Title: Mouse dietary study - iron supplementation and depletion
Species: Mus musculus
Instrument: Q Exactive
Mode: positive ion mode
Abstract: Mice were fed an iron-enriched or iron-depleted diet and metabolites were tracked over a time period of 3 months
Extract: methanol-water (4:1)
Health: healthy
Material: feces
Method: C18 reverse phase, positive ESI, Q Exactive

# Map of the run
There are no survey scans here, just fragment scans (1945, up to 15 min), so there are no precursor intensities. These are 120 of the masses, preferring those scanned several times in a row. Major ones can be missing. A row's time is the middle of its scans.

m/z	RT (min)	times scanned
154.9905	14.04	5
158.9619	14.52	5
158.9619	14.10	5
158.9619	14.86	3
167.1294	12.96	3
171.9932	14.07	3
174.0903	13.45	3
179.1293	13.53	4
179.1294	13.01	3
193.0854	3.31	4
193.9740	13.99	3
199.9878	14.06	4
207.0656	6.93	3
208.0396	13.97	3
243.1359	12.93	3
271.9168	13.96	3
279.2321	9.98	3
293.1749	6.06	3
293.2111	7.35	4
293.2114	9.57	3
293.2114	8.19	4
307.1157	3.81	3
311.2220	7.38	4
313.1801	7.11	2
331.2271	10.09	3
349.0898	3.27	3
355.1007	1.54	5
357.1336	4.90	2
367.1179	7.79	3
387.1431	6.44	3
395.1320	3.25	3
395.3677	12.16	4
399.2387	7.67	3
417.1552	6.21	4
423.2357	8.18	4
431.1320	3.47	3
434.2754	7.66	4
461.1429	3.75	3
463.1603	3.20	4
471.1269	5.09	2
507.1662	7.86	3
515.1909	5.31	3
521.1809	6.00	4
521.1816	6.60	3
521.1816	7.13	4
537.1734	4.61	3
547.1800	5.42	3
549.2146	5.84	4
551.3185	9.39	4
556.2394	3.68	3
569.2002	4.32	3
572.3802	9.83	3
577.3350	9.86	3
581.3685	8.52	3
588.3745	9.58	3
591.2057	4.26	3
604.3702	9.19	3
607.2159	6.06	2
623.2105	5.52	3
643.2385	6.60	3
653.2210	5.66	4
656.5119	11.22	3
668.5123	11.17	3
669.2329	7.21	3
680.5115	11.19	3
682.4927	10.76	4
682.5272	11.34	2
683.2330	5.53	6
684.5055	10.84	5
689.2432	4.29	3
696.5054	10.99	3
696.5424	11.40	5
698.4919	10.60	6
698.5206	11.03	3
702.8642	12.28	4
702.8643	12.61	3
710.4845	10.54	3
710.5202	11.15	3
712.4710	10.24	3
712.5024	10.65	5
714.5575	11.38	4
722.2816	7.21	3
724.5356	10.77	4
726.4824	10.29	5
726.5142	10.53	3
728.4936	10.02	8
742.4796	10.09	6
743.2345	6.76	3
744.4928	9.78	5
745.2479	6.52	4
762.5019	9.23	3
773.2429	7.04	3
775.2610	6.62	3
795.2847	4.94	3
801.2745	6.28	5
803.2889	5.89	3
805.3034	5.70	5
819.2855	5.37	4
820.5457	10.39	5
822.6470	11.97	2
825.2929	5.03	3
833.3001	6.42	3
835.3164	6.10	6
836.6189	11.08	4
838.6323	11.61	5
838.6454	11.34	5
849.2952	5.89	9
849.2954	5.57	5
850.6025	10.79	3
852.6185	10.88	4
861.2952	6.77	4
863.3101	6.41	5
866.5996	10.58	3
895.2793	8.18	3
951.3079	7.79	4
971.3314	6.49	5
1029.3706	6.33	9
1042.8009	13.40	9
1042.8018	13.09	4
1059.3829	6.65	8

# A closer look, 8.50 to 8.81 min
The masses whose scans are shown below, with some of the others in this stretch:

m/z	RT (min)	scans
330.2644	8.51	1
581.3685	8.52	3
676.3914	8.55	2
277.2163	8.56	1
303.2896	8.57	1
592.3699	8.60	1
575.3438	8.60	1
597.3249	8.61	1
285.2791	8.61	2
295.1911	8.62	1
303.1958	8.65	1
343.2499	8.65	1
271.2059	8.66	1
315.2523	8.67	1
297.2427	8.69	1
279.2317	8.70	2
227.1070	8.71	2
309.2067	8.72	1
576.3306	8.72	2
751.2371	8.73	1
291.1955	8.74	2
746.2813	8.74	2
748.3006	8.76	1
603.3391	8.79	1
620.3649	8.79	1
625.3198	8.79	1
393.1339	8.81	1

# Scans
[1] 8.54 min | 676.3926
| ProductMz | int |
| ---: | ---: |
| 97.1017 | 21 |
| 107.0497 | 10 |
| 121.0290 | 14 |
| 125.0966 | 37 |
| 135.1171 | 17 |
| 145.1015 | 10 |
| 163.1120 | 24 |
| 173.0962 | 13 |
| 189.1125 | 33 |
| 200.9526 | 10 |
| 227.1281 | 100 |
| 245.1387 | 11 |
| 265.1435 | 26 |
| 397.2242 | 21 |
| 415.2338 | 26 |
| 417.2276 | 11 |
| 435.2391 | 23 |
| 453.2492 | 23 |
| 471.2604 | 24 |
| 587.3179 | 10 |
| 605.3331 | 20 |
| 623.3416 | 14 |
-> Candidate ion formulas, none certain: C33H58NO13+ 0.13. Small ions: 163.1120 C11H15O+, 145.1015 C11H13+, 135.1171 C10H15+, 125.0966 C8H13O+, 107.0497 C7H7O+, 97.1017 C7H13+.

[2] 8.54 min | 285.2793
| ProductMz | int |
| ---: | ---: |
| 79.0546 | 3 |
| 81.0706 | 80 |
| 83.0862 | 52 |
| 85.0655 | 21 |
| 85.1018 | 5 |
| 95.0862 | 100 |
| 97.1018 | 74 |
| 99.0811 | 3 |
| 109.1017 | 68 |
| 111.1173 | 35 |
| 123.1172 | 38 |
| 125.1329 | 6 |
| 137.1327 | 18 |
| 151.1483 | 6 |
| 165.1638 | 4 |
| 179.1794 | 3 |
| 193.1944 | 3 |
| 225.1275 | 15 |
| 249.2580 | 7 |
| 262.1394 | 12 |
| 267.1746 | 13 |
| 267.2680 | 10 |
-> Ion formula C18H37O2+; adduct and structure open. Likely class: Fatty Acyls.
Annotated peaks: m/z 81.0706 C6H9+; m/z 83.0862 C6H11+; m/z 85.0655 C5H9O+; m/z 85.1018 C6H13+; m/z 95.0862 C7H11+; m/z 97.1018 C7H13+ loss of C11H24O2; m/z 109.1017 C8H13+; m/z 111.1173 C8H15+ loss of C10H22O2; m/z 123.1172 C9H15+; m/z 125.1329 C9H17+ loss of C9H20O2; m/z 137.1327 C10H17+; m/z 151.1483 C11H19+; m/z 249.2580 C18H33+ loss of 2 H2O

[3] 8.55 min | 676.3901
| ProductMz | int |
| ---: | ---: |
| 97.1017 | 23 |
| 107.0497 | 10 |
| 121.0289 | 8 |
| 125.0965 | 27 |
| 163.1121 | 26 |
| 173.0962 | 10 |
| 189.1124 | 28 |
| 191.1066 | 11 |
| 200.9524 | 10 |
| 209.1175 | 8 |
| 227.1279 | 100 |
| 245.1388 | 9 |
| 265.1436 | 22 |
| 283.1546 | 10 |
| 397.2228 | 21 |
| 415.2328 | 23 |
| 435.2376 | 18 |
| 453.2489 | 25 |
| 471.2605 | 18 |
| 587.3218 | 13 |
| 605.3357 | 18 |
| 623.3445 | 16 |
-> Candidate ion formulas, none certain: C33H58NO13+ 0.61. If right, neutral C33H54O13, [M+NH4]+. Under C33H58NO13+: assigned ions: 623.3445 C33H51O11+, 605.3357 C33H49O10+, 587.3218 C33H47O9+, 471.2605 C24H39O9+, 453.2489 C24H37O8+, 415.2328 C21H35O8+, 397.2228 C21H33O7+, 283.1546 C15H23O5+, 265.1436 C15H21O4+, 245.1388 C12H21O5+, 227.1279 C12H19O4+, 209.1175 C12H17O3+, 191.1066 C12H15O2+, 189.1124 C9H17O4+, 173.0962 C12H13O+, 163.1121 C11H15O+, 125.0965 C8H13O+, 121.0289 C7H5O2+, 107.0497 C7H7O+, 97.1017 C7H13+.

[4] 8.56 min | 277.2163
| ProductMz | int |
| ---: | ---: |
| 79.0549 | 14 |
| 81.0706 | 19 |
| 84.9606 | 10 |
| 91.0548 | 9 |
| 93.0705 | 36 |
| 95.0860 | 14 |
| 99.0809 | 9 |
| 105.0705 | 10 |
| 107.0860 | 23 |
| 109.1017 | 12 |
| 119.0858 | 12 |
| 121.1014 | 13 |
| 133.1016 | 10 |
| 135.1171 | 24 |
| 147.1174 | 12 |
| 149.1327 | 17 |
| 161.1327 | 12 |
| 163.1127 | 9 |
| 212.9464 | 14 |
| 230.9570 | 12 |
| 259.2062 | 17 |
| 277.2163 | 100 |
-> Ion formula C18H29O2+; adduct and structure open.
Annotated peaks: m/z 79.0549 C6H7+ loss of C12H22O2; m/z 81.0706 C6H9+ loss of C12H20O2; m/z 91.0548 C7H7+ loss of C11H22O2; m/z 93.0705 C7H9+ loss of C11H20O2; m/z 95.0860 C7H11+ loss of C11H18O2; m/z 99.0809 C6H11O+ loss of C12H18O; m/z 105.0705 C8H9+ loss of C10H20O2; m/z 107.0860 C8H11+ loss of C10H18O2; m/z 109.1017 C8H13+ loss of C10H16O2; m/z 119.0858 C9H11+ loss of C9H18O2; m/z 121.1014 C9H13+ loss of C9H16O2; m/z 133.1016 C10H13+ loss of C8H16O2; m/z 135.1171 C10H15+ loss of C8H14O2; m/z 147.1174 C11H15+ loss of C7H14O2; m/z 149.1327 C11H17+ loss of C7H12O2; m/z 161.1327 C12H17+ loss of C6H12O2; m/z 163.1127 C11H15O+ loss of C7H14O; m/z 259.2062 C18H27O+ loss of H2O; m/z 277.2163 C18H29O2+ (precursor)

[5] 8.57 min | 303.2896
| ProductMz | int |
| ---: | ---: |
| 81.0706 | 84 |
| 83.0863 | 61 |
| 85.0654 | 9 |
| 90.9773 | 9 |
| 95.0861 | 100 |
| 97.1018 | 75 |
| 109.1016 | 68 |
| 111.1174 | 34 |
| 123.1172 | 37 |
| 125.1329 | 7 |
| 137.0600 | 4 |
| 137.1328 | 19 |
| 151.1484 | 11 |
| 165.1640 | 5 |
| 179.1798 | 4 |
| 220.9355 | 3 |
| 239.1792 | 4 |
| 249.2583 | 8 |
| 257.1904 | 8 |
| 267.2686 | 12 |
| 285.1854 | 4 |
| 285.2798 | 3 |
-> Ion C18H39O3+, likely [M+H]+ of C18H38O3; structure open. Likely class: Fatty Acyls.
Annotated peaks: m/z 81.0706 C6H9+; m/z 83.0863 C6H11+; m/z 85.0654 C5H9O+; m/z 95.0861 C7H11+; m/z 97.1018 C7H13+; m/z 109.1016 C8H13+; m/z 111.1174 C8H15+; m/z 123.1172 C9H15+; m/z 125.1329 C9H17+; m/z 137.1328 C10H17+; m/z 151.1484 C11H19+; m/z 165.1640 C12H21+; m/z 249.2583 C18H33+ loss of 3 H2O; m/z 267.2686 C18H35O+ loss of 2 H2O
Candidates for C18H38O3 [M+H]+, with the chance of each: octadecane-1,4,18-triol, OCCCCCCCCCCCCCCC(O)CCCO, p=0.08; octadecane-1,9,18-triol, OCCCCCCCCCC(O)CCCCCCCCO, p=0.03; not listed, p=0.89

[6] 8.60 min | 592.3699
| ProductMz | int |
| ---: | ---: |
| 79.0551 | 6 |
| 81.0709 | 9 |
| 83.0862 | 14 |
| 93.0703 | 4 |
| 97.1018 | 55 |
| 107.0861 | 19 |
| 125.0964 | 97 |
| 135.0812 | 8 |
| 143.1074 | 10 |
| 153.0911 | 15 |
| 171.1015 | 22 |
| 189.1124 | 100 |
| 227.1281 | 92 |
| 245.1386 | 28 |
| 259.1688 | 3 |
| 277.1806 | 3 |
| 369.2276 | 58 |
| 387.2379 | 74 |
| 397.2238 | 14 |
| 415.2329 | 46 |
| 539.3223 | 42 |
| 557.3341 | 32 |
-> Ion C29H54NO11+, likely [M+NH4]+ of C29H50O11; structure open.
Annotated peaks: m/z 79.0551 C6H7+; m/z 81.0709 C6H9+; m/z 83.0862 C6H11+; m/z 97.1018 C7H13+; m/z 107.0861 C8H11+; m/z 125.0964 C8H13O+; m/z 135.0812 C9H11O+; m/z 143.1074 C8H15O2+; m/z 153.0911 C9H13O2+; m/z 171.1015 C9H15O3+; m/z 189.1124 C9H17O4+; m/z 227.1281 C12H19O4+; m/z 245.1386 C12H21O5+; m/z 369.2276 C20H33O6+; m/z 387.2379 C20H35O7+; m/z 415.2329 C21H35O8+ loss of C8H19NO3; m/z 539.3223 C29H47O9+ loss of 2 H2O + NH3; m/z 557.3341 C29H49O10+ loss of H2O + NH3

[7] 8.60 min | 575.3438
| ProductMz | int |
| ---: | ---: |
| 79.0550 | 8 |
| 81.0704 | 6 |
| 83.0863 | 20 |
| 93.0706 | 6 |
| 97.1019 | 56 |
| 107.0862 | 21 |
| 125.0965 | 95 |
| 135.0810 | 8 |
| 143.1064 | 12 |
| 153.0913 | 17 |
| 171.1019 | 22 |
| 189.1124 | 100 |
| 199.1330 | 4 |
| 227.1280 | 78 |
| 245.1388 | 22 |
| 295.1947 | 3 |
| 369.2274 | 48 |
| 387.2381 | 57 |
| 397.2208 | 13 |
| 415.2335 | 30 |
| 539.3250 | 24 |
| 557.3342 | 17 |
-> Appears at about the same time as scan 6, and the two masses fit one molecule, C29H50O11, as [M+NH4]+ there and [M+H]+ here. The ion is then C29H51O11+.
Annotated peaks: m/z 79.0550 C6H7+; m/z 81.0704 C6H9+; m/z 83.0863 C6H11+; m/z 93.0706 C7H9+; m/z 97.1019 C7H13+; m/z 107.0862 C8H11+; m/z 125.0965 C8H13O+; m/z 135.0810 C9H11O+; m/z 143.1064 C8H15O2+; m/z 153.0913 C9H13O2+; m/z 171.1019 C9H15O3+; m/z 189.1124 C9H17O4+; m/z 227.1280 C12H19O4+; m/z 245.1388 C12H21O5+; m/z 369.2274 C20H33O6+; m/z 387.2381 C20H35O7+ loss of C9H16O4; m/z 415.2335 C21H35O8+ loss of C8H16O3; m/z 539.3250 C29H47O9+ loss of 2 H2O; m/z 557.3342 C29H49O10+ loss of H2O

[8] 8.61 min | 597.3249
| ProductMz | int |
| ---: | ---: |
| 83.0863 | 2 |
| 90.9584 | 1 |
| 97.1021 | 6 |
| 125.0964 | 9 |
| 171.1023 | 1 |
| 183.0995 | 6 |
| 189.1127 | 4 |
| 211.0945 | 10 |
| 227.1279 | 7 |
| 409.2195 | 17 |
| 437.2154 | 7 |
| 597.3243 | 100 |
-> Appears at about the same time as scan 6, and the two masses fit one molecule, C29H50O11, as [M+NH4]+ there and [M+Na]+ here. That would make the ion C29H50NaO11+.
Annotated peaks: m/z 83.0863 C6H11+; m/z 97.1021 C7H13+; m/z 125.0964 C8H13O+; m/z 171.1023 C9H15O3+; m/z 183.0995 C8H16NaO3+; m/z 189.1127 C9H17O4+; m/z 211.0945 C9H16NaO4+; m/z 227.1279 C12H19O4+; m/z 437.2154 C21H34NaO8+ loss of C8H16O3; m/z 597.3243 C29H50NaO11+ (precursor)

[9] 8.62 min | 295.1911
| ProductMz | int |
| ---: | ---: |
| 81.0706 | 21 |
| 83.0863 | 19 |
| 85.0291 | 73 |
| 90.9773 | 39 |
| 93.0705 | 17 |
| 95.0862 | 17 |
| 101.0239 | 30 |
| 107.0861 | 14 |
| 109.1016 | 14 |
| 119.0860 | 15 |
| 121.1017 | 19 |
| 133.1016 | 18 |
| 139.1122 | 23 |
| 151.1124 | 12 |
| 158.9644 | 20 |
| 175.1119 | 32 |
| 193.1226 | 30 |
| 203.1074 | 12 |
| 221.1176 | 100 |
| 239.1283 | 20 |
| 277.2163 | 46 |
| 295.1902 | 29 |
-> Ion formula C17H27O4+; adduct and structure open.
Annotated peaks: m/z 81.0706 C6H9+; m/z 83.0863 C6H11+; m/z 85.0291 C4H5O2+; m/z 93.0705 C7H9+; m/z 95.0862 C7H11+; m/z 101.0239 C4H5O3+ loss of C13H22O; m/z 107.0861 C8H11+ loss of C9H16O4; m/z 109.1016 C8H13+ loss of C9H14O4; m/z 119.0860 C9H11+ loss of C8H16O4; m/z 121.1017 C9H13+ loss of C8H14O4; m/z 133.1016 C10H13+ loss of C7H14O4; m/z 139.1122 C9H15O+ loss of C8H12O3; m/z 151.1124 C10H15O+ loss of C7H12O3; m/z 175.1119 C12H15O+ loss of C5H12O3; m/z 193.1226 C12H17O2+ loss of C5H10O2; m/z 221.1176 C13H17O3+ loss of C4H10O; m/z 239.1283 C13H19O4+ loss of C4H8; m/z 295.1902 C17H27O4+ (precursor)

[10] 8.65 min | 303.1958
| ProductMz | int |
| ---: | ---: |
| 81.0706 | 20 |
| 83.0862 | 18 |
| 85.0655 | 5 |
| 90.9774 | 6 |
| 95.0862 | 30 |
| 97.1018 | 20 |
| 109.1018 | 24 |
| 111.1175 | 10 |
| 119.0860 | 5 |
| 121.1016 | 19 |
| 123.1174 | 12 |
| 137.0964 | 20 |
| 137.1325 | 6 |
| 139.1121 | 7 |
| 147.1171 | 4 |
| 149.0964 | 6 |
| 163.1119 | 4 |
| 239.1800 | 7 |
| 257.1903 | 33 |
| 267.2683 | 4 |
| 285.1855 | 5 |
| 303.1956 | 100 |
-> Ion formula C19H27O3+; adduct and structure open.
Annotated peaks: m/z 81.0706 C6H9+; m/z 83.0862 C6H11+; m/z 85.0655 C5H9O+; m/z 95.0862 C7H11+; m/z 97.1018 C7H13+; m/z 109.1018 C8H13+ loss of C11H14O3; m/z 111.1175 C8H15+ loss of C11H12O3; m/z 119.0860 C9H11+ loss of C10H16O3; m/z 121.1016 C9H13+ loss of C10H14O3; m/z 123.1174 C9H15+ loss of C10H12O3; m/z 137.0964 C9H13O+ loss of C10H14O2; m/z 137.1325 C10H17+ loss of C9H10O3; m/z 139.1121 C9H15O+ loss of C10H12O2; m/z 147.1171 C11H15+ loss of C8H12O3; m/z 149.0964 C10H13O+ loss of C9H14O2; m/z 163.1119 C11H15O+ loss of C8H12O2; m/z 239.1800 C18H23+ loss of CH2O2 + H2O; m/z 257.1903 C18H25O+ loss of CH2O2; m/z 285.1855 C19H25O2+ loss of H2O; m/z 303.1956 C19H27O3+ (precursor)

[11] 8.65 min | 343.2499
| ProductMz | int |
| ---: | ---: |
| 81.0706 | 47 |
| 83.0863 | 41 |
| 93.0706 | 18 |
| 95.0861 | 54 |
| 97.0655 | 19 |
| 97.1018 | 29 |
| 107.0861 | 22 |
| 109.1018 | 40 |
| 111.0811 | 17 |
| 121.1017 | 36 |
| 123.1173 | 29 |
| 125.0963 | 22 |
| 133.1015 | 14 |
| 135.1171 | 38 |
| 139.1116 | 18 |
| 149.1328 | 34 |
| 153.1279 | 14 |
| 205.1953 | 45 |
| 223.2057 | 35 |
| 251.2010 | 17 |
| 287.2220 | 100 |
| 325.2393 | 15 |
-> Losses from the precursor: H2O to 325.2393. Small ions: 153.1279 C10H17O+, 149.1328 C11H17+, 135.1171 C10H15+, 133.1015 C10H13+, 125.0963 C8H13O+, 123.1173 C9H15+, 121.1017 C9H13+, 111.0811 C7H11O+, 109.1018 C8H13+, 107.0861 C8H11+, 97.1018 C7H13+, 97.0655 C6H9O+, 95.0861 C7H11+, 93.0706 C7H9+, 83.0863 C6H11+, 81.0706 C6H9+.

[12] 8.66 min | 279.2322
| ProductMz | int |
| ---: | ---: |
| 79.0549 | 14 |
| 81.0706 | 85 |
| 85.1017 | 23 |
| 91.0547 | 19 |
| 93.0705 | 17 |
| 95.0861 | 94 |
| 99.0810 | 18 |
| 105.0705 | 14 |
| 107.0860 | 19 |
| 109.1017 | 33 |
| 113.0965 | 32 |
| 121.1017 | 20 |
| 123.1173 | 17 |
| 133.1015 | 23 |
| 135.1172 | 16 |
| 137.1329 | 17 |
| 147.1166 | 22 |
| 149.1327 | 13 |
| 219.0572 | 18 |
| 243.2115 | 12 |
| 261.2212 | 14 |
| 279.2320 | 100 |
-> Ion formula C18H31O2+; adduct and structure open.
Annotated peaks: m/z 79.0549 C6H7+; m/z 81.0706 C6H9+ loss of C12H22O2; m/z 85.1017 C6H13+ loss of C12H18O2; m/z 91.0547 C7H7+ loss of C11H24O2; m/z 93.0705 C7H9+ loss of C11H22O2; m/z 95.0861 C7H11+ loss of C11H20O2; m/z 99.0810 C6H11O+ loss of C12H20O; m/z 105.0705 C8H9+ loss of C10H22O2; m/z 107.0860 C8H11+ loss of C10H20O2; m/z 109.1017 C8H13+ loss of C10H18O2; m/z 113.0965 C7H13O+ loss of C11H18O; m/z 121.1017 C9H13+ loss of C9H18O2; m/z 123.1173 C9H15+ loss of C9H16O2; m/z 133.1015 C10H13+ loss of C8H18O2; m/z 135.1172 C10H15+ loss of C8H16O2; m/z 137.1329 C10H17+ loss of C8H14O2; m/z 147.1166 C11H15+ loss of C7H16O2; m/z 149.1327 C11H17+ loss of C7H14O2; m/z 243.2115 C18H27+ loss of 2 H2O; m/z 279.2320 C18H31O2+ (precursor)

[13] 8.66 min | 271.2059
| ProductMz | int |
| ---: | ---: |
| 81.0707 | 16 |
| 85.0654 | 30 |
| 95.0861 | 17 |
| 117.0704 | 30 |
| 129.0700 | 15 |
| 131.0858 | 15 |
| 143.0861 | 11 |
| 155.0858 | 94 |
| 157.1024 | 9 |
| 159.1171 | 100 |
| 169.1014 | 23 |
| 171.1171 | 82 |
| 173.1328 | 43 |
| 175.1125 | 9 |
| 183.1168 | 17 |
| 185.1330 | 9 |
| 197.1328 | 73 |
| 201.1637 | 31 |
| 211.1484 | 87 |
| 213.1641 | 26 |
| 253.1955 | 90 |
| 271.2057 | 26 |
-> Ion formula C19H27O+; adduct and structure open.
Annotated peaks: m/z 81.0707 C6H9+ loss of C13H18O; m/z 85.0654 C5H9O+ loss of C14H18; m/z 95.0861 C7H11+ loss of C12H16O; m/z 117.0704 C9H9+ loss of C10H18O; m/z 129.0700 C10H9+ loss of C9H18O; m/z 131.0858 C10H11+ loss of C9H16O; m/z 143.0861 C11H11+ loss of C8H16O; m/z 155.0858 C12H11+ loss of C7H16O; m/z 157.1024 C12H13+ loss of C7H14O; m/z 159.1171 C12H15+ loss of C7H12O; m/z 169.1014 C13H13+ loss of C6H14O; m/z 171.1171 C13H15+ loss of C6H12O; m/z 173.1328 C13H17+ loss of C6H10O; m/z 175.1125 C12H15O+ loss of C7H12; m/z 183.1168 C14H15+ loss of C5H12O; m/z 185.1330 C14H17+ loss of C5H10O; m/z 197.1328 C15H17+ loss of C4H10O; m/z 201.1637 C15H21+ loss of C4H6O; m/z 211.1484 C16H19+ loss of C3H8O; m/z 213.1641 C16H21+ loss of C3H6O; m/z 253.1955 C19H25+ loss of H2O; m/z 271.2057 C19H27O+ (precursor)

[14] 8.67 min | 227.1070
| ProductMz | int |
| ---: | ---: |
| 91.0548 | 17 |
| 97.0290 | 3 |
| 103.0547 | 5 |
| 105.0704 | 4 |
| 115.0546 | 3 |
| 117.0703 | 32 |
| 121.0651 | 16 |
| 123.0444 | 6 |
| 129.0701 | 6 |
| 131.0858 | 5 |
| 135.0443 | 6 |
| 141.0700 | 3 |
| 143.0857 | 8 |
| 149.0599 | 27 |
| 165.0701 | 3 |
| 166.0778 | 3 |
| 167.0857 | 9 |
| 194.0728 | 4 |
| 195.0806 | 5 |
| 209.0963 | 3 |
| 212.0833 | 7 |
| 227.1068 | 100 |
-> Tentatively Pinosylvin methyl ether, COc1cc(O)cc(C=Cc2ccccc2)c1 (C15H14O2, [M+H]+). Likely class: Stilbenes.
Annotated peaks: m/z 91.0548 C7H7+ loss of C8H8O2; m/z 97.0290 C5H5O2+ loss of C10H10; m/z 103.0547 C8H7+ loss of C7H8O2; m/z 105.0704 C8H9+ loss of C7H6O2; m/z 115.0546 C9H7+ loss of C6H8O2; m/z 117.0703 C9H9+ loss of C6H6O2; m/z 121.0651 C8H9O+ loss of C7H6O; m/z 123.0444 C7H7O2+ loss of C8H8; m/z 129.0701 C10H9+ loss of C5H6O2; m/z 131.0858 C10H11+ loss of C5H4O2; m/z 135.0443 C8H7O2+ loss of C7H8; m/z 141.0700 C11H9+ loss of C4H6O2; m/z 143.0857 C11H11+ loss of C4H4O2; m/z 149.0599 C9H9O2+ loss of C6H6; m/z 165.0701 C13H9+ loss of C2H6O2; m/z 167.0857 C13H11+ loss of C2H4O2; m/z 194.0728 C14H10O+•; m/z 195.0806 C14H11O+ loss of CH4O; m/z 209.0963 C15H13O+ loss of H2O; m/z 212.0833 C14H12O2+•; m/z 227.1068 C15H15O2+ (precursor)
Candidates for C15H14O2 [M+H]+, with the chance of each: Pinosylvin methyl ether, COc1cc(O)cc(C=Cc2ccccc2)c1, p=0.65; C=C1C(OC)=CC(=O)C1C=Cc1ccccc1, p=0.04; 5-methoxy-2-[(E)-2-phenylethenyl]phenol, COc1ccc(C=Cc2ccccc2)c(O)c1, p=0.03; not listed, p=0.28

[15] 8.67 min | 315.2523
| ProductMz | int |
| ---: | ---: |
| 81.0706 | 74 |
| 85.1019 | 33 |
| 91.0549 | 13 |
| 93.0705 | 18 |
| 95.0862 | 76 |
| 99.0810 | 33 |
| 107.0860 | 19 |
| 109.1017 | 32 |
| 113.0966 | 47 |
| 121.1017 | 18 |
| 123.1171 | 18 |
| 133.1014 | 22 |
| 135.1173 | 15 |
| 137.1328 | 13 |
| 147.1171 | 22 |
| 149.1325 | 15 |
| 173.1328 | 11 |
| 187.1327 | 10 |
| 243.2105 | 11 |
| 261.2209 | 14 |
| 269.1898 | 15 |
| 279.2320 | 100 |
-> Ion C18H35O4+, likely [M+H]+ of C18H34O4; structure open.
Annotated peaks: m/z 81.0706 C6H9+; m/z 85.1019 C6H13+; m/z 91.0549 C7H7+; m/z 93.0705 C7H9+; m/z 95.0862 C7H11+; m/z 99.0810 C6H11O+; m/z 107.0860 C8H11+; m/z 109.1017 C8H13+; m/z 113.0966 C7H13O+; m/z 121.1017 C9H13+; m/z 123.1171 C9H15+ loss of C9H20O4; m/z 133.1014 C10H13+; m/z 135.1173 C10H15+; m/z 137.1328 C10H17+ loss of C8H18O4; m/z 147.1171 C11H15+; m/z 149.1325 C11H17+; m/z 173.1328 C13H17+; m/z 187.1327 C10H19O3+ loss of C8H16O; m/z 279.2320 C18H31O2+ loss of 2 H2O
Candidates for C18H34O4 [M+H]+, with the chance of each: 18-hydroxy-(9,10)-epoxy-octadecanoate, O=C(O)CCCCCCCC1OC1CCCCCCCCO, p=0.10; not listed, p=0.90

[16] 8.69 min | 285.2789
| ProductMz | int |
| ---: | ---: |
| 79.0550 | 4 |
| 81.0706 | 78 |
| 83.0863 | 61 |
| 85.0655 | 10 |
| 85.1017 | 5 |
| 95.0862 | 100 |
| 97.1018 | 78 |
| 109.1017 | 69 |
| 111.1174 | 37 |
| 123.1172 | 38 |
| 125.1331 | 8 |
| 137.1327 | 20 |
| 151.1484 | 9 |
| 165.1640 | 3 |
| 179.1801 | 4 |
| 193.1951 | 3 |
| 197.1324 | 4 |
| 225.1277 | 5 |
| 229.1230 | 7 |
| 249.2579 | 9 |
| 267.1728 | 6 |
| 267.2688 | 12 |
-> Comes out with scan 5, and together they fit one molecule, C18H38O3, as [M+H]+ there and [M+H-H2O]+ here. So this ion is probably C18H37O2+.
Annotated peaks: m/z 81.0706 C6H9+; m/z 83.0863 C6H11+; m/z 85.1017 C6H13+; m/z 95.0862 C7H11+; m/z 97.1018 C7H13+ loss of C11H24O2; m/z 109.1017 C8H13+; m/z 111.1174 C8H15+ loss of C10H22O2; m/z 123.1172 C9H15+; m/z 125.1331 C9H17+ loss of C9H20O2; m/z 137.1327 C10H17+

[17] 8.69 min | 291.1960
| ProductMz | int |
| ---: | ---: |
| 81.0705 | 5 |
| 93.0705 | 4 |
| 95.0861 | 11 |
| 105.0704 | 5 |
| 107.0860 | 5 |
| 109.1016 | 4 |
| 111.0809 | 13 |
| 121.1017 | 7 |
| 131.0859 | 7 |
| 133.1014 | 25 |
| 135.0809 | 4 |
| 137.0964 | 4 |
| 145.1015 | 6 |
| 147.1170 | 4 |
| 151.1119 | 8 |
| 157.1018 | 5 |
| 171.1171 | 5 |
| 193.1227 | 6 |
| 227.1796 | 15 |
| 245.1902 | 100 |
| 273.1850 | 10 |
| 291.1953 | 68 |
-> Ion formula C18H27O3+; adduct and structure open.
Annotated peaks: m/z 81.0705 C6H9+; m/z 93.0705 C7H9+ loss of C11H18O3; m/z 95.0861 C7H11+ loss of C11H16O3; m/z 105.0704 C8H9+ loss of C10H18O3; m/z 107.0860 C8H11+ loss of C10H16O3; m/z 109.1016 C8H13+ loss of C10H14O3; m/z 111.0809 C7H11O+ loss of C11H16O2; m/z 121.1017 C9H13+ loss of C9H14O3; m/z 131.0859 C10H11+ loss of C8H16O3; m/z 133.1014 C10H13+ loss of C8H14O3; m/z 135.0809 C9H11O+ loss of C9H16O2; m/z 145.1015 C11H13+ loss of C7H14O3; m/z 151.1119 C10H15O+ loss of C8H12O2; m/z 157.1018 C12H13+ loss of C6H14O3; m/z 171.1171 C13H15+ loss of C5H12O3; m/z 193.1227 C12H17O2+ loss of C6H10O; m/z 227.1796 C17H23+ loss of CH2O2 + H2O; m/z 245.1902 C17H25O+ loss of CH2O2; m/z 273.1850 C18H25O2+ loss of H2O; m/z 291.1953 C18H27O3+ (precursor)

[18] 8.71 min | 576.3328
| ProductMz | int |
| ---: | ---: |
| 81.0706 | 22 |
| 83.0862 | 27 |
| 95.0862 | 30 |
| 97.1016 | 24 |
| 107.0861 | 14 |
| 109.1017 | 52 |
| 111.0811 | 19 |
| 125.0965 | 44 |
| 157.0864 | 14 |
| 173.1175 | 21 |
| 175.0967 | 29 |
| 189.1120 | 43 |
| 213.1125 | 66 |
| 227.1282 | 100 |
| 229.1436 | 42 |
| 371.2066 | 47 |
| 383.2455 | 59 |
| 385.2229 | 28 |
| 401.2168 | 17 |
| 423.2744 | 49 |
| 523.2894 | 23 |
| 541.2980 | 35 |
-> Losses from the precursor: H2O + NH3 to 541.2980. Small ions: 173.1175 C9H17O3+, 157.0864 C8H13O3+, 125.0965 C8H13O+, 111.0811 C7H11O+, 109.1017 C8H13+, 107.0861 C8H11+, 97.1016 C7H13+, 95.0862 C7H11+, 83.0862 C6H11+, 81.0706 C6H9+.

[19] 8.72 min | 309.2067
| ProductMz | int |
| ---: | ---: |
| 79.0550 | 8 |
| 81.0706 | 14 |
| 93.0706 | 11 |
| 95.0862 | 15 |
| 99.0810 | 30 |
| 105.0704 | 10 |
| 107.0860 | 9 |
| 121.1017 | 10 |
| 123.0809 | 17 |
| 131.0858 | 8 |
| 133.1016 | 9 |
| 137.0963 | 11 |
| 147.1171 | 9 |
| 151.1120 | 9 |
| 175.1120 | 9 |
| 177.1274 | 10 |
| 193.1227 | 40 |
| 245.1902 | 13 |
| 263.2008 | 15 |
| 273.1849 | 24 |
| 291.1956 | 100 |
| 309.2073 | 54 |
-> A weak lead: FA 18:4;O2, C18H28O4, [M+H]+.
Annotated peaks: m/z 79.0550 C6H7+; m/z 81.0706 C6H9+; m/z 93.0706 C7H9+; m/z 95.0862 C7H11+; m/z 99.0810 C6H11O+; m/z 105.0704 C8H9+; m/z 107.0860 C8H11+; m/z 121.1017 C9H13+ loss of C9H16O4; m/z 123.0809 C8H11O+ loss of C10H18O3; m/z 131.0858 C10H11+ loss of C8H18O4; m/z 133.1016 C10H13+ loss of C8H16O4; m/z 137.0963 C9H13O+ loss of C9H16O3; m/z 147.1171 C11H15+ loss of C7H14O4; m/z 151.1120 C10H15O+ loss of C8H14O3; m/z 175.1120 C12H15O+ loss of C6H14O3; m/z 177.1274 C12H17O+ loss of C6H12O3; m/z 193.1227 C12H17O2+ loss of C6H12O2; m/z 245.1902 C17H25O+ loss of CH2O2 + H2O; m/z 263.2008 C17H27O2+ loss of CH2O2; m/z 273.1849 C18H25O2+ loss of 2 H2O; m/z 291.1956 C18H27O3+ loss of H2O; m/z 309.2073 C18H29O4+ (precursor)

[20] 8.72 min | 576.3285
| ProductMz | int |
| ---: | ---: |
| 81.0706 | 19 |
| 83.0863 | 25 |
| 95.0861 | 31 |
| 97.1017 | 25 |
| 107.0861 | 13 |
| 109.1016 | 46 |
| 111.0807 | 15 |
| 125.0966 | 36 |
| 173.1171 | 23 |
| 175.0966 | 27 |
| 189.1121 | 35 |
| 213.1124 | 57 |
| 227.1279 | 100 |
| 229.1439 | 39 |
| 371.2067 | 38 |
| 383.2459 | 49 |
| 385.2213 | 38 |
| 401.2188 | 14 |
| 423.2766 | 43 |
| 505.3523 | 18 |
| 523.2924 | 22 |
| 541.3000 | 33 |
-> Candidate ion formulas, none certain: C30H46N3O8+ 0.48. Small ions: 125.0966 C8H13O+, 111.0807 C7H11O+, 109.1016 C8H13+, 107.0861 C8H11+, 97.1017 C7H13+, 95.0861 C7H11+, 83.0863 C6H11+, 81.0706 C6H9+.

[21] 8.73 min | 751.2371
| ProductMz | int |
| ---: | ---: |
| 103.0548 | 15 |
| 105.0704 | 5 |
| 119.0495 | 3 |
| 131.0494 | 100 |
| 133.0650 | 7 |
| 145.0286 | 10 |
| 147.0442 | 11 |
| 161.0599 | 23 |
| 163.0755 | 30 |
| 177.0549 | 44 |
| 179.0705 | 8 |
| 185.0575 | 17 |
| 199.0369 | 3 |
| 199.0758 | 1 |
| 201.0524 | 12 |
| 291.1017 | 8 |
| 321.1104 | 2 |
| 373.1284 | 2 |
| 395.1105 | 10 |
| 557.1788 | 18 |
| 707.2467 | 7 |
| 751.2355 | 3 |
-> Ion C40H40NaO13+, likely [M+Na]+ of C40H40O13; structure open.
Annotated peaks: m/z 103.0548 C8H7+; m/z 105.0704 C8H9+; m/z 131.0494 C9H7O+; m/z 133.0650 C9H9O+; m/z 145.0286 C9H5O2+; m/z 147.0442 C9H7O2+; m/z 161.0599 C10H9O2+; m/z 163.0755 C10H11O2+; m/z 177.0549 C10H9O3+; m/z 179.0705 C10H11O3+; m/z 185.0575 C10H10NaO2+; m/z 201.0524 C10H10NaO3+; m/z 291.1017 C19H15O3+; m/z 395.1105 C20H20NaO7+; m/z 557.1788 C30H30NaO9+ loss of C10H10O4; m/z 707.2467 C39H40NaO11+ loss of CO2; m/z 751.2355 C40H40NaO13+ (precursor)
Candidates for C40H40O13 [M+Na]+, with the chance of each: COc1cc(C=CC(=O)OCC=Cc2ccc(OC(COC(=O)C=Cc3ccc(O)c(OC)c3)C(O)c3ccc(O)c(OC)c3)c(OC)c2)ccc1O (in silico), p=0.19; not listed, p=0.81

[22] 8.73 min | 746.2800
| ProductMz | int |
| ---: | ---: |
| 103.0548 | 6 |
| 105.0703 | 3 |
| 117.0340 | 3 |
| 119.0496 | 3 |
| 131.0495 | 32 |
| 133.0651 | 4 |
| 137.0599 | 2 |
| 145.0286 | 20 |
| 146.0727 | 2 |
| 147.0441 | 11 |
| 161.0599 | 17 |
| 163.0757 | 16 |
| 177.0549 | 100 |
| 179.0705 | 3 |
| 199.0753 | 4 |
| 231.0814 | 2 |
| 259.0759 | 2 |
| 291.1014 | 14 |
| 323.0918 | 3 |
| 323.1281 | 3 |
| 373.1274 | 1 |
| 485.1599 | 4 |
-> Elutes with scan 21, and the two masses fit one molecule, C40H40O13, as [M+Na]+ there and [M+NH4]+ here. So this ion is probably C40H44NO13+.
Annotated peaks: m/z 103.0548 C8H7+; m/z 131.0495 C9H7O+; m/z 133.0651 C9H9O+; m/z 145.0286 C9H5O2+; m/z 147.0441 C9H7O2+; m/z 161.0599 C10H9O2+; m/z 163.0757 C10H11O2+; m/z 177.0549 C10H9O3+; m/z 485.1599 C29H25O7+
Candidates for C40H40O13 [M+NH4]+, with the chance of each: COc1cc(C=CC(=O)OCC=Cc2ccc(OC(COC(=O)C=Cc3ccc(O)c(OC)c3)C(O)c3ccc(O)c(OC)c3)c(OC)c2)ccc1O (in silico), p=0.22; not listed, p=0.78

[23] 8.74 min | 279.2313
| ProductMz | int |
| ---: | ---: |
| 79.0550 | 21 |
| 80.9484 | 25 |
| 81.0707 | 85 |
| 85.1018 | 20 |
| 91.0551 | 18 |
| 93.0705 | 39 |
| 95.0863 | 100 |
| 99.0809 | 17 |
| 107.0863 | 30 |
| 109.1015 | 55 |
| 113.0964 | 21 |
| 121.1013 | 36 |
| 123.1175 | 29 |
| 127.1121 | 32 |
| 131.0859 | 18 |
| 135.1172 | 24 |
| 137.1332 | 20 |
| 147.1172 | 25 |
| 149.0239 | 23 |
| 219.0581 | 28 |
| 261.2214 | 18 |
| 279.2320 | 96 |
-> Elutes with scan 15, and together they fit one molecule, C18H34O4, as [M+H]+ there and [M+H-2H2O]+ here. That would make the ion C18H31O2+.
Annotated peaks: m/z 79.0550 C6H7+; m/z 81.0707 C6H9+ loss of C12H22O2; m/z 85.1018 C6H13+ loss of C12H18O2; m/z 91.0551 C7H7+ loss of C11H24O2; m/z 93.0705 C7H9+ loss of C11H22O2; m/z 95.0863 C7H11+ loss of C11H20O2; m/z 99.0809 C6H11O+ loss of C12H20O; m/z 107.0863 C8H11+ loss of C10H20O2; m/z 109.1015 C8H13+ loss of C10H18O2; m/z 113.0964 C7H13O+ loss of C11H18O; m/z 121.1013 C9H13+ loss of C9H18O2; m/z 123.1175 C9H15+ loss of C9H16O2; m/z 127.1121 C8H15O+ loss of C10H16O; m/z 131.0859 C10H11+; m/z 135.1172 C10H15+ loss of C8H16O2; m/z 137.1332 C10H17+ loss of C8H14O2; m/z 147.1172 C11H15+ loss of C7H16O2; m/z 261.2214 C18H29O+ loss of H2O; m/z 279.2320 C18H31O2+ (precursor)

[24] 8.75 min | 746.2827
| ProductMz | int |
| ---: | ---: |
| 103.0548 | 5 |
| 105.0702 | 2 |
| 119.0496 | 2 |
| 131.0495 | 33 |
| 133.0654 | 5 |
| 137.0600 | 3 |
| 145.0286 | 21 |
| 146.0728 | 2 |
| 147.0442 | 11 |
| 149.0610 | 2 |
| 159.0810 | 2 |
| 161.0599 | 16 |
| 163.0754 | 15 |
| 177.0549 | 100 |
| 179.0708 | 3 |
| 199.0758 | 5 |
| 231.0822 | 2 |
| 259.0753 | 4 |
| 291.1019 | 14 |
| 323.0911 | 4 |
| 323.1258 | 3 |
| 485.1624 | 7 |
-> Elutes with scan 21, and the two masses fit one molecule, C40H40O13, as [M+Na]+ there and [M+NH4]+ here. The ion is then C40H44NO13+.
Annotated peaks: m/z 103.0548 C8H7+; m/z 131.0495 C9H7O+; m/z 133.0654 C9H9O+; m/z 145.0286 C9H5O2+; m/z 147.0442 C9H7O2+; m/z 161.0599 C10H9O2+; m/z 163.0754 C10H11O2+; m/z 177.0549 C10H9O3+; m/z 199.0758 C13H11O2+; m/z 291.1019 C19H15O3+; m/z 485.1624 C29H25O7+
Candidates for C40H40O13 [M+NH4]+, with the chance of each: COc1cc(C=CC(=O)OCC=Cc2ccc(OC(COC(=O)C=Cc3ccc(O)c(OC)c3)C(O)c3ccc(O)c(OC)c3)c(OC)c2)ccc1O (in silico), p=0.22; not listed, p=0.78

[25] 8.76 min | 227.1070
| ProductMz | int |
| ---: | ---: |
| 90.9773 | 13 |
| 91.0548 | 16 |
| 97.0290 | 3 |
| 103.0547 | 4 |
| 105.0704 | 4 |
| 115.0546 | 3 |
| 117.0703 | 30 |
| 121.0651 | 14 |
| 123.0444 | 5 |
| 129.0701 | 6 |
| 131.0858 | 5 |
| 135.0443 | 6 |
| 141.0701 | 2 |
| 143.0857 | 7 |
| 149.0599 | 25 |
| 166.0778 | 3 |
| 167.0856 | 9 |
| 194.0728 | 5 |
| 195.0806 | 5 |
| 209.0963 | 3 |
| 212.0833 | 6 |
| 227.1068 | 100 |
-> Ion formula C15H15O2+; adduct and structure open. Likely class: Stilbenes.
Annotated peaks: m/z 91.0548 C7H7+ loss of C8H8O2; m/z 97.0290 C5H5O2+ loss of C10H10; m/z 103.0547 C8H7+ loss of C7H8O2; m/z 105.0704 C8H9+ loss of C7H6O2; m/z 115.0546 C9H7+ loss of C6H8O2; m/z 117.0703 C9H9+ loss of C6H6O2; m/z 121.0651 C8H9O+ loss of C7H6O; m/z 123.0444 C7H7O2+ loss of C8H8; m/z 129.0701 C10H9+ loss of C5H6O2; m/z 131.0858 C10H11+ loss of C5H4O2; m/z 135.0443 C8H7O2+ loss of C7H8; m/z 141.0701 C11H9+ loss of C4H6O2; m/z 143.0857 C11H11+ loss of C4H4O2; m/z 149.0599 C9H9O2+ loss of C6H6; m/z 167.0856 C13H11+ loss of C2H4O2; m/z 194.0728 C14H10O+•; m/z 195.0806 C14H11O+ loss of CH4O; m/z 209.0963 C15H13O+ loss of H2O; m/z 212.0833 C14H12O2+•; m/z 227.1068 C15H15O2+ (precursor)

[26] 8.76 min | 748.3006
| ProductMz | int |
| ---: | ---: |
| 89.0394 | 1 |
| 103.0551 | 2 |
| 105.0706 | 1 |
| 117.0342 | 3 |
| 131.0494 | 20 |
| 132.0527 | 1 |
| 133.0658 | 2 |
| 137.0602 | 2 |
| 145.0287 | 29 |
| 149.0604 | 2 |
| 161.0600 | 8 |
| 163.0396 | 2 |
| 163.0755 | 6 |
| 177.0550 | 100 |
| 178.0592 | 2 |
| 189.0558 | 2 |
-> Ion C40H46NO13+, likely [M+NH4]+ of C40H42O13; structure open.
Annotated peaks: m/z 131.0494 C9H7O+; m/z 145.0287 C9H5O2+; m/z 161.0600 C10H9O2+; m/z 163.0755 C10H11O2+; m/z 177.0550 C10H9O3+
Candidates for C40H42O13 [M+NH4]+, with the chance of each: Erythro-carolignan E, COc1cc(C=CC(=O)OCCCc2ccc(OC(COC(=O)C=Cc3ccc(O)c(OC)c3)C(O)c3ccc(O)c(OC)c3)c(OC)c2)ccc1O, p=0.49; COc1ccc(C(O)C(COC(=O)C=Cc2ccc(O)c(OC)c2)Oc2ccc(CCCOC(=O)C=Cc3ccc(O)c(OC)c3)cc2OC)cc1O, p=0.04; not listed, p=0.47

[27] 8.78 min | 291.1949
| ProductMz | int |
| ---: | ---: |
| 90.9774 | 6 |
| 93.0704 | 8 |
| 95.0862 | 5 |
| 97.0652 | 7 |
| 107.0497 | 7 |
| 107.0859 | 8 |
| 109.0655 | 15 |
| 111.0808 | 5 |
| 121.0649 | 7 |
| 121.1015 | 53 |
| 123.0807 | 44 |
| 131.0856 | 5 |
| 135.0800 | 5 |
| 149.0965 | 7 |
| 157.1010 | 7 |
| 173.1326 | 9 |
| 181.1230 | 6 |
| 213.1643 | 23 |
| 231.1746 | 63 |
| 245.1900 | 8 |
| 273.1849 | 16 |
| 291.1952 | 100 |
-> Elutes with scan 19, and the two masses fit one molecule, C18H28O4, as [M+H]+ there and [M+H-H2O]+ here. So this ion is probably C18H27O3+.
Annotated peaks: m/z 93.0704 C7H9+ loss of C11H18O3; m/z 95.0862 C7H11+ loss of C11H16O3; m/z 97.0652 C6H9O+ loss of C12H18O2; m/z 107.0497 C7H7O+ loss of C11H20O2; m/z 107.0859 C8H11+ loss of C10H16O3; m/z 109.0655 C7H9O+ loss of C11H18O2; m/z 111.0808 C7H11O+ loss of C11H16O2; m/z 121.0649 C8H9O+ loss of C10H18O2; m/z 121.1015 C9H13+ loss of C9H14O3; m/z 123.0807 C8H11O+ loss of C10H16O2; m/z 131.0856 C10H11+ loss of C8H16O3; m/z 135.0800 C9H11O+ loss of C9H16O2; m/z 149.0965 C10H13O+ loss of C8H14O2; m/z 157.1010 C12H13+ loss of C6H14O3; m/z 173.1326 C13H17+ loss of C5H10O3; m/z 181.1230 C11H17O2+ loss of C7H10O; m/z 213.1643 C16H21+ loss of C2H6O3; m/z 231.1746 C16H23O+ loss of C2H4O2; m/z 245.1900 C17H25O+ loss of CH2O2; m/z 273.1849 C18H25O2+ loss of H2O; m/z 291.1952 C18H27O3+ (precursor)

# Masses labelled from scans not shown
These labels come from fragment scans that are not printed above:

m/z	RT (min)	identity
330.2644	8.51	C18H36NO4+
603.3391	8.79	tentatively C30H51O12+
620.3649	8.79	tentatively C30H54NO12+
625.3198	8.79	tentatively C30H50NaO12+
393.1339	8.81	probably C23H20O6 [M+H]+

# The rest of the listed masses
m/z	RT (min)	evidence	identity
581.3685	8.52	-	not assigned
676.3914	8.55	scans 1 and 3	not assigned
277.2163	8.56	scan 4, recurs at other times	C18H29O2+ (perhaps background, or a peak's tail)
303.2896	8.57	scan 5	probably C18H38O3 [M+H]+
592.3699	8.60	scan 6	probably C29H50O11 [M+NH4]+
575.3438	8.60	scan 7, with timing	probably [M+H]+ of the molecule that gives 592.3699 (C29H50O11)
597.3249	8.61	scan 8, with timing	probably [M+Na]+ of the molecule that gives 592.3699 (C29H50O11)
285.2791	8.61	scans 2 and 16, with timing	probably [M+H-H2O]+ of the molecule that gives 303.2896 (C18H38O3)
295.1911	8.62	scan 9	C17H27O4+
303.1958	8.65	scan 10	C19H27O3+
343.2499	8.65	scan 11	not assigned
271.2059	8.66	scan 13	C19H27O+
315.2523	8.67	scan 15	probably C18H34O4 [M+H]+
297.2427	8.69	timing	probably [M+H-H2O]+ of the molecule that gives 315.2523 (C18H34O4)
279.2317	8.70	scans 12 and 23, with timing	probably [M+H-2H2O]+ of the molecule that gives 315.2523 (C18H34O4)
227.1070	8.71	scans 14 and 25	tentatively Pinosylvin methyl ether, C15H14O2 [M+H]+
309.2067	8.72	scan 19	tentatively FA 18:4;O2, C18H28O4 [M+H]+
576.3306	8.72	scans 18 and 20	not assigned
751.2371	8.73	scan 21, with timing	probably [M+Na]+ of the molecule that gives 746.2813 (C40H40O13)
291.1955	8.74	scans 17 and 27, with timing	probably [M+H-H2O]+ of the molecule that gives 309.2067 (tentatively FA 18:4;O2)
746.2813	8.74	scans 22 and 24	probably C40H40O13 [M+NH4]+
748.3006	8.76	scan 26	probably C40H42O13 [M+NH4]+

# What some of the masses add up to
- At 8.57 min, 2 masses probably come from one molecule, C18H38O3: 303.2896 [M+H]+ and 285.2791 [M+H-H2O]+.
- At 8.60 min, 3 masses probably come from one molecule, C29H50O11: 592.3699 [M+NH4]+, 575.3438 [M+H]+ and 597.3249 [M+Na]+.
- At 8.67 min, 3 masses probably come from one molecule, C18H34O4: 315.2523 [M+H]+, 297.2427 [M+H-H2O]+ and 279.2317 [M+H-2H2O]+.
- At 8.72 min, 2 masses probably come from one molecule, tentatively FA 18:4;O2 (C18H28O4): 309.2067 [M+H]+ and 291.1955 [M+H-H2O]+.
- At 8.74 min, 2 masses probably come from one molecule, C40H40O13: 746.2813 [M+NH4]+ and 751.2371 [M+Na]+.